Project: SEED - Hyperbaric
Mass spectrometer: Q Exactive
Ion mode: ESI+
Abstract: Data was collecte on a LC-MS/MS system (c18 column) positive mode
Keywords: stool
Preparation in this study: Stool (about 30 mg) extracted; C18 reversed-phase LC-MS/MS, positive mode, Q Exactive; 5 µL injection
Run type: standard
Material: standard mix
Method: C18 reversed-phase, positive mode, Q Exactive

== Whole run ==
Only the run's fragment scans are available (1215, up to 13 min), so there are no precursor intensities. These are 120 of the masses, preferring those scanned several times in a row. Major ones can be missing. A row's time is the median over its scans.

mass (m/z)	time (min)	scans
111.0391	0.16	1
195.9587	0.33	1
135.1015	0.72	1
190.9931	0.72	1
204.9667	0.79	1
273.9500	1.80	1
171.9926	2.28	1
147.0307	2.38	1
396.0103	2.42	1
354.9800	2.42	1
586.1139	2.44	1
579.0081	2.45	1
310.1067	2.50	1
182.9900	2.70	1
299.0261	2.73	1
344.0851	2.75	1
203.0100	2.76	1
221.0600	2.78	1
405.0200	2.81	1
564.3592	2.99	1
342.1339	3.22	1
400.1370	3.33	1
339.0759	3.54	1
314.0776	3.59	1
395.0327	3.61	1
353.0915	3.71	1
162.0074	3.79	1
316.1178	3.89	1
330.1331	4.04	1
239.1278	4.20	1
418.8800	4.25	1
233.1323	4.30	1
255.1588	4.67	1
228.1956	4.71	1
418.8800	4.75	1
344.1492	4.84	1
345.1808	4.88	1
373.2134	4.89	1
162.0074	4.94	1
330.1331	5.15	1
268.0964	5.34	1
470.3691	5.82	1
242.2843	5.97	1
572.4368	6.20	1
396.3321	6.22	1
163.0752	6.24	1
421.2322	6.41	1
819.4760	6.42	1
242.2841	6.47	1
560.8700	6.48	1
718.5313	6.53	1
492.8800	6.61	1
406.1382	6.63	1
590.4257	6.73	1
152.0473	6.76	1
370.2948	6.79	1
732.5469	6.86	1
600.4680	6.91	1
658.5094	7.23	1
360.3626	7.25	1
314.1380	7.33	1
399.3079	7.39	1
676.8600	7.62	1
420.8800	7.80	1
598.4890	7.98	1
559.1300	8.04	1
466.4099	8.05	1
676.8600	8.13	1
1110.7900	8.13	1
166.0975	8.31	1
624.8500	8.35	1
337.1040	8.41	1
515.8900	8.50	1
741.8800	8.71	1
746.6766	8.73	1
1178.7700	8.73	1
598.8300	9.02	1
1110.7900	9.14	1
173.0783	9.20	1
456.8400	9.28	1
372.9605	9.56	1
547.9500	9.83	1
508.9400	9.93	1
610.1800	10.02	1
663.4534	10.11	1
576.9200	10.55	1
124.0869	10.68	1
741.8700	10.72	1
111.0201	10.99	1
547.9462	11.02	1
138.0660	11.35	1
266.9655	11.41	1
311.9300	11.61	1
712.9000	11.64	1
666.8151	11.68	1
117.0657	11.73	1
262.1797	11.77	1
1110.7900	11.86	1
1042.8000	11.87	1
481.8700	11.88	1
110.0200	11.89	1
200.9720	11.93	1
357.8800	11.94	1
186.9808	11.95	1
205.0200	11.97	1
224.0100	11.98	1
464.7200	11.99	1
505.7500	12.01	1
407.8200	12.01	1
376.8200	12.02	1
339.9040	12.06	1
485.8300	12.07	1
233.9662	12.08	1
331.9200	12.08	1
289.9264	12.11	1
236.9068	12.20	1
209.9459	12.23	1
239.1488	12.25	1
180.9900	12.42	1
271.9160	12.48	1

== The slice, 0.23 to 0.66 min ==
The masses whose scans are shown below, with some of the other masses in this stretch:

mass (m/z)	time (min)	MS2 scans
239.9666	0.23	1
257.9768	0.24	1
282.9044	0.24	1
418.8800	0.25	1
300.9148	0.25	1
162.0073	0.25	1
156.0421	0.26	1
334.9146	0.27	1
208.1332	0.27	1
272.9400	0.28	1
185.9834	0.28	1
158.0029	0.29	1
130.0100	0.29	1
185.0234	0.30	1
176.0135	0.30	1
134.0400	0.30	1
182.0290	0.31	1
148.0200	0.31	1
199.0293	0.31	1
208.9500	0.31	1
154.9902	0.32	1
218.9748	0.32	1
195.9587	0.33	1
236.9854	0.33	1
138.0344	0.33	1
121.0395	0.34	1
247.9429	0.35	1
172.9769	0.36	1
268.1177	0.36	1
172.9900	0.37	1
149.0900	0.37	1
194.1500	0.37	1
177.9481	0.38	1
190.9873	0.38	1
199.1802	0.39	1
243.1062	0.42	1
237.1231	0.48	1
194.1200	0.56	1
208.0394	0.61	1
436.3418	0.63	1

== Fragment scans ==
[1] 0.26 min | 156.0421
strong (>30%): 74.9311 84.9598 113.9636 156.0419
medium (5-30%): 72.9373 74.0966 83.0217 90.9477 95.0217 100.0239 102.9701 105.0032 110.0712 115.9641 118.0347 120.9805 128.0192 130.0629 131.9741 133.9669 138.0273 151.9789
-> No formula scored well. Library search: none.

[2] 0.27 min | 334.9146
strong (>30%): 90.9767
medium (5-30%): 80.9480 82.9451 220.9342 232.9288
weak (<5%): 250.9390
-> Reads as inorganic or metal-containing ion.

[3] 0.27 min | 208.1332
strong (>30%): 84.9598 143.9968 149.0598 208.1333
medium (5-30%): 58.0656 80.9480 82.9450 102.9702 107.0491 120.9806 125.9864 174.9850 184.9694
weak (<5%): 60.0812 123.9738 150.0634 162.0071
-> Best ion formula, uncertain: C12H18NO2+. Some main peaks are unassigned, so the spectrum may be mixed.

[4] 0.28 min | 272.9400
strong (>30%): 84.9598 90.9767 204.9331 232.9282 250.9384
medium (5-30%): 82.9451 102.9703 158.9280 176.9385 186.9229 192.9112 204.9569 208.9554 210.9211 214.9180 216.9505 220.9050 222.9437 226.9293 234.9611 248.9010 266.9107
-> Reads as inorganic or metal-containing ion.

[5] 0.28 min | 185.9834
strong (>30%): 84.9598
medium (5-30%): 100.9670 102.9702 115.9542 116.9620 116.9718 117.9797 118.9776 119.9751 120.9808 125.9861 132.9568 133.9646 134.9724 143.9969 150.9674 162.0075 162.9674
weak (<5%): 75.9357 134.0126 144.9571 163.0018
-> Reads as inorganic or metal-containing ion.

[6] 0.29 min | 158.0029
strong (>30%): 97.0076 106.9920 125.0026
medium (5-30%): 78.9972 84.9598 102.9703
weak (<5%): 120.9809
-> Probably not a sample metabolite as such: calcium adduct ion, CaC6H4N3+.

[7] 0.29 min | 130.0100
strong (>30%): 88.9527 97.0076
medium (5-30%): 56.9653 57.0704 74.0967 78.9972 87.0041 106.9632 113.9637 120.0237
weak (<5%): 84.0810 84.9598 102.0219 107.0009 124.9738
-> Precursor loses HNCO to 87.0041. No formula scored well. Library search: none.

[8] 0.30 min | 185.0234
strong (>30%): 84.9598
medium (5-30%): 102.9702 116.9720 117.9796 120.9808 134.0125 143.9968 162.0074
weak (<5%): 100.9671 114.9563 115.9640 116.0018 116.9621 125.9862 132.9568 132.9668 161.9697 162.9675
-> Reads as inorganic or metal-containing ion.

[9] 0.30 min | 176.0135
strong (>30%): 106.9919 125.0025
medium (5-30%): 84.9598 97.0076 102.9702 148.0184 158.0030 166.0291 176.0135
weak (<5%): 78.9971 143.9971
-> Probably not a sample metabolite as such: calcium adduct ion, CaC6H6N3O+.

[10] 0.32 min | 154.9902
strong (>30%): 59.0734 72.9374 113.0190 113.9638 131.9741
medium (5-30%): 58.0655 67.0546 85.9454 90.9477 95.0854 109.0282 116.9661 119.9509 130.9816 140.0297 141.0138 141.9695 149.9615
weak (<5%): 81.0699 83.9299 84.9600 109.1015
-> Reads as inorganic or metal-containing ion.

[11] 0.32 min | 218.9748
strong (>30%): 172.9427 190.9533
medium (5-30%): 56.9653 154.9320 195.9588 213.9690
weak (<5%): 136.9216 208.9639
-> Reads as inorganic or metal-containing ion.

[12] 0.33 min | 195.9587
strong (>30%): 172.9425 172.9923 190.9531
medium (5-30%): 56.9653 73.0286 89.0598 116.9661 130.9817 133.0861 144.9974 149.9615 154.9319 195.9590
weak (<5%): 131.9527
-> Reads as inorganic or metal-containing ion.

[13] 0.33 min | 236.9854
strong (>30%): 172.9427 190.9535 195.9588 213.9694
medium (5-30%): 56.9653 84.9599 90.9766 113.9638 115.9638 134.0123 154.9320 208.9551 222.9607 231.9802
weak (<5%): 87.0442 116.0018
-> Reads as inorganic or metal-containing ion.

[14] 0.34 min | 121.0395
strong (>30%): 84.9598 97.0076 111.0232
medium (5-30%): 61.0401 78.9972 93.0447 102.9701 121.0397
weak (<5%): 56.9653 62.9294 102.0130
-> Composition C6H5N2O+; not identified further. Some main peaks are unassigned, so the spectrum may be mixed.

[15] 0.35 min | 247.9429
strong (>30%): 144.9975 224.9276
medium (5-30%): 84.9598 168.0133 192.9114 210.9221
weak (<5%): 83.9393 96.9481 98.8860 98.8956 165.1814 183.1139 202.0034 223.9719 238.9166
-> Reads as inorganic or metal-containing ion.

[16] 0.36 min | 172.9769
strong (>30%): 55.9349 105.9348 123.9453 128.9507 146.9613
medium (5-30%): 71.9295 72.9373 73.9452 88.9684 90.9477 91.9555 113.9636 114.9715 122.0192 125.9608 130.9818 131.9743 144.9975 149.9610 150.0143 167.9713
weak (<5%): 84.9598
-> Reads as inorganic or metal-containing ion.

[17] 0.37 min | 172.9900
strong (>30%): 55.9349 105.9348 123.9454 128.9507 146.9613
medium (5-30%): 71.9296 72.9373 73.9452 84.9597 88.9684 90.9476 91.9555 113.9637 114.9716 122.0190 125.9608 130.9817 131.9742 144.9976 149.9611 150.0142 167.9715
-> Reads as inorganic or metal-containing ion.

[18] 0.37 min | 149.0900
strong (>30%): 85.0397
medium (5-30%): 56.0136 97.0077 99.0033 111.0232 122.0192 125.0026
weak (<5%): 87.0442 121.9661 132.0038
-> No formula scored well. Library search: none.

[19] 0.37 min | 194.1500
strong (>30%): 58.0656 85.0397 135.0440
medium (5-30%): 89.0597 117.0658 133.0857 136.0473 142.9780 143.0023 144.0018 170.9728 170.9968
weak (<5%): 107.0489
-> No formula scored well. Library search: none.

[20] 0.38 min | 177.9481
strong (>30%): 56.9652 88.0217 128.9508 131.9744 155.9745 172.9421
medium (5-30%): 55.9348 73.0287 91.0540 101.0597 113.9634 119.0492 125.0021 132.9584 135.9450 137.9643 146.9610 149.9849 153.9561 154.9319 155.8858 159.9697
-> Reads as inorganic or metal-containing ion.

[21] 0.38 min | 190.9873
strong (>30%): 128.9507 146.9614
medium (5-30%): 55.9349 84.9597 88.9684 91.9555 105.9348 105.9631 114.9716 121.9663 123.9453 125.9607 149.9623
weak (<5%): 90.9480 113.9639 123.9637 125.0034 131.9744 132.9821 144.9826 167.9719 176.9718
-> Reads as inorganic or metal-containing ion.

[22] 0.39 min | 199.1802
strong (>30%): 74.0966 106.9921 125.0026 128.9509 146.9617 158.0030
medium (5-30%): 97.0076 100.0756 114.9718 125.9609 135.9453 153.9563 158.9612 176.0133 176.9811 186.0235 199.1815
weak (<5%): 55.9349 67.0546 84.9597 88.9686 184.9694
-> Best ion formula, uncertain: C11H23N2O+. The call may need more than this one scan. Some main peaks are unassigned, so the spectrum may be mixed.

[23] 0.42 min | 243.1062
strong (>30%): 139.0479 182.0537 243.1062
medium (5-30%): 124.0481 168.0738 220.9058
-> Ion C7H16N4NaO4+, likely [M+Na]+ of C7H16N4O4; structure open. Likely class: Organic carbonic acids and derivatives.
Annotated peaks:
- m/z 124.0481 C3H7N3NaO+ loss of C4H9NO3
- m/z 139.0479 C4H8N2NaO2+ loss of C3H8N2O2
- m/z 168.0738 C5H11N3NaO2+ loss of C2H5NO2
- m/z 182.0537 C5H9N3NaO3+ loss of C2H7NO
- m/z 243.1062 precursor

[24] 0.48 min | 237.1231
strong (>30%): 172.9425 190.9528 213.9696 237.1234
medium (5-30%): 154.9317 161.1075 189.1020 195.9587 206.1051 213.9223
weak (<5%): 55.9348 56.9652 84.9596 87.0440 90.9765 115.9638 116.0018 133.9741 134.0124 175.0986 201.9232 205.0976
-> Composition C12H17N2O3+; not identified further. A better scan would help confirm this. Some main peaks are unassigned, so the spectrum may be mixed.

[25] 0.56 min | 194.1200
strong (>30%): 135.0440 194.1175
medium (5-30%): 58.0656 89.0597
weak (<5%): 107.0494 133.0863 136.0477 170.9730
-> Ion C11H16NO2+, likely [M+H]+ of C11H15NO2; structure open.
Possible structures for C11H15NO2 [M+H]+ (probability):
- Butyl 4-aminobenzoate, CCCCOC(=O)c1ccc(N)cc1, p=0.20
- pentyl pyridine-4-carboxylate, CCCCCOC(=O)c1ccncc1, p=0.04
- none of these, p=0.76
Annotated peaks:
- m/z 58.0656 C3H8N+ loss of C8H8O2
- m/z 107.0494 C7H7O+ loss of C4H9NO
- m/z 135.0440 C8H7O2+ loss of C3H9N
- m/z 194.1175 precursor

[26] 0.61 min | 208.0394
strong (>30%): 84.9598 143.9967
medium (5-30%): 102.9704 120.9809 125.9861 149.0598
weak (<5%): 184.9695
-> Probably not a sample metabolite as such: calcium adduct ion, CaC7H10N3O2+.

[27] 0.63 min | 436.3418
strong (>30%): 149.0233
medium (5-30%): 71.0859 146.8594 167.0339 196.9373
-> Ion C26H46NO4+, likely [M+NH4]+ of C26H42O4; structure open. Likely class: Benzene and substituted derivatives.
Possible structures for C26H42O4 [M+NH4]+ (probability):
- Dinonyl phthalate, CCCCCCCCCOC(=O)c1ccccc1C(=O)OCCCCCCCCC, p=0.11
- Octyl decyl phthalate, CCCCCCCCCCOC(=O)c1ccccc1C(=O)OCCCCCCCC, p=0.05
- 1-O-heptyl 2-O-undecyl benzene-1,2-dicarboxylate, CCCCCCCCCCCOC(=O)c1ccccc1C(=O)OCCCCCCC, p=0.04
- bis(2-ethylheptyl) benzene-1,2-dicarboxylate, CCCCCC(CC)COC(=O)c1ccccc1C(=O)OCC(CC)CCCCC, p=0.03
- none of these, p=0.77
Annotated peaks:
- m/z 71.0859 C5H11+
- m/z 149.0233 C8H5O3+
- m/z 167.0339 C8H7O4+

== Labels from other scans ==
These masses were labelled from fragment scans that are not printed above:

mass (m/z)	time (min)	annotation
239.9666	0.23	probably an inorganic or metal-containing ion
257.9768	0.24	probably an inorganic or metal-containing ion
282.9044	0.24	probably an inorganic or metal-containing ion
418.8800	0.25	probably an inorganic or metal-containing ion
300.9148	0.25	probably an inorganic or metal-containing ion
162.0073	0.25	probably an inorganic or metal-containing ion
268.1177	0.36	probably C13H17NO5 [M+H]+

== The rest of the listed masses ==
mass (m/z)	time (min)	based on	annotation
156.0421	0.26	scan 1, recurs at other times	not assigned (perhaps background, or a peak's tail)
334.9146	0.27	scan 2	probably an inorganic or metal-containing ion
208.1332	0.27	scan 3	tentatively C12H18NO2+ (the spectrum may be mixed)
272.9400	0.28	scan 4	probably an inorganic or metal-containing ion
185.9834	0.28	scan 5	probably an inorganic or metal-containing ion
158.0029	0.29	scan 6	probably a calcium adduct ion
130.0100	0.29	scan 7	not assigned
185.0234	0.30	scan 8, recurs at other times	probably an inorganic or metal-containing ion (perhaps background, or a peak's tail)
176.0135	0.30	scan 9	probably a calcium adduct ion
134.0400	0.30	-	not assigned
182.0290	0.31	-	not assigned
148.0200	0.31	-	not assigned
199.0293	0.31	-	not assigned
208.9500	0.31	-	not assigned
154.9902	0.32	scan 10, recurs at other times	probably an inorganic or metal-containing ion (perhaps background, or a peak's tail)
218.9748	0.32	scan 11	probably an inorganic or metal-containing ion
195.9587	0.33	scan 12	probably an inorganic or metal-containing ion
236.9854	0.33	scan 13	probably an inorganic or metal-containing ion
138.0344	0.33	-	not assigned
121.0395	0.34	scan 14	probably C6H5N2O+ (the spectrum may be mixed)
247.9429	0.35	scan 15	probably an inorganic or metal-containing ion
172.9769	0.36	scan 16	probably an inorganic or metal-containing ion
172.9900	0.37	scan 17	probably an inorganic or metal-containing ion
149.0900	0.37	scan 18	not assigned
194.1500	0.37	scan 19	not assigned
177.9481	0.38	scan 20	probably an inorganic or metal-containing ion
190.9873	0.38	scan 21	probably an inorganic or metal-containing ion
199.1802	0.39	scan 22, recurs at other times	tentatively C11H23N2O+ (the spectrum may be mixed) (perhaps background, or a peak's tail)
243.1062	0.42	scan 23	probably C7H16N4O4 [M+Na]+
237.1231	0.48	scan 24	probably C12H17N2O3+ (the spectrum may be mixed)
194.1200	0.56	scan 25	probably C11H15NO2 [M+H]+
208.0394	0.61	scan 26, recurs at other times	probably a calcium adduct ion (perhaps background, or a peak's tail)
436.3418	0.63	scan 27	probably C26H42O4 [M+NH4]+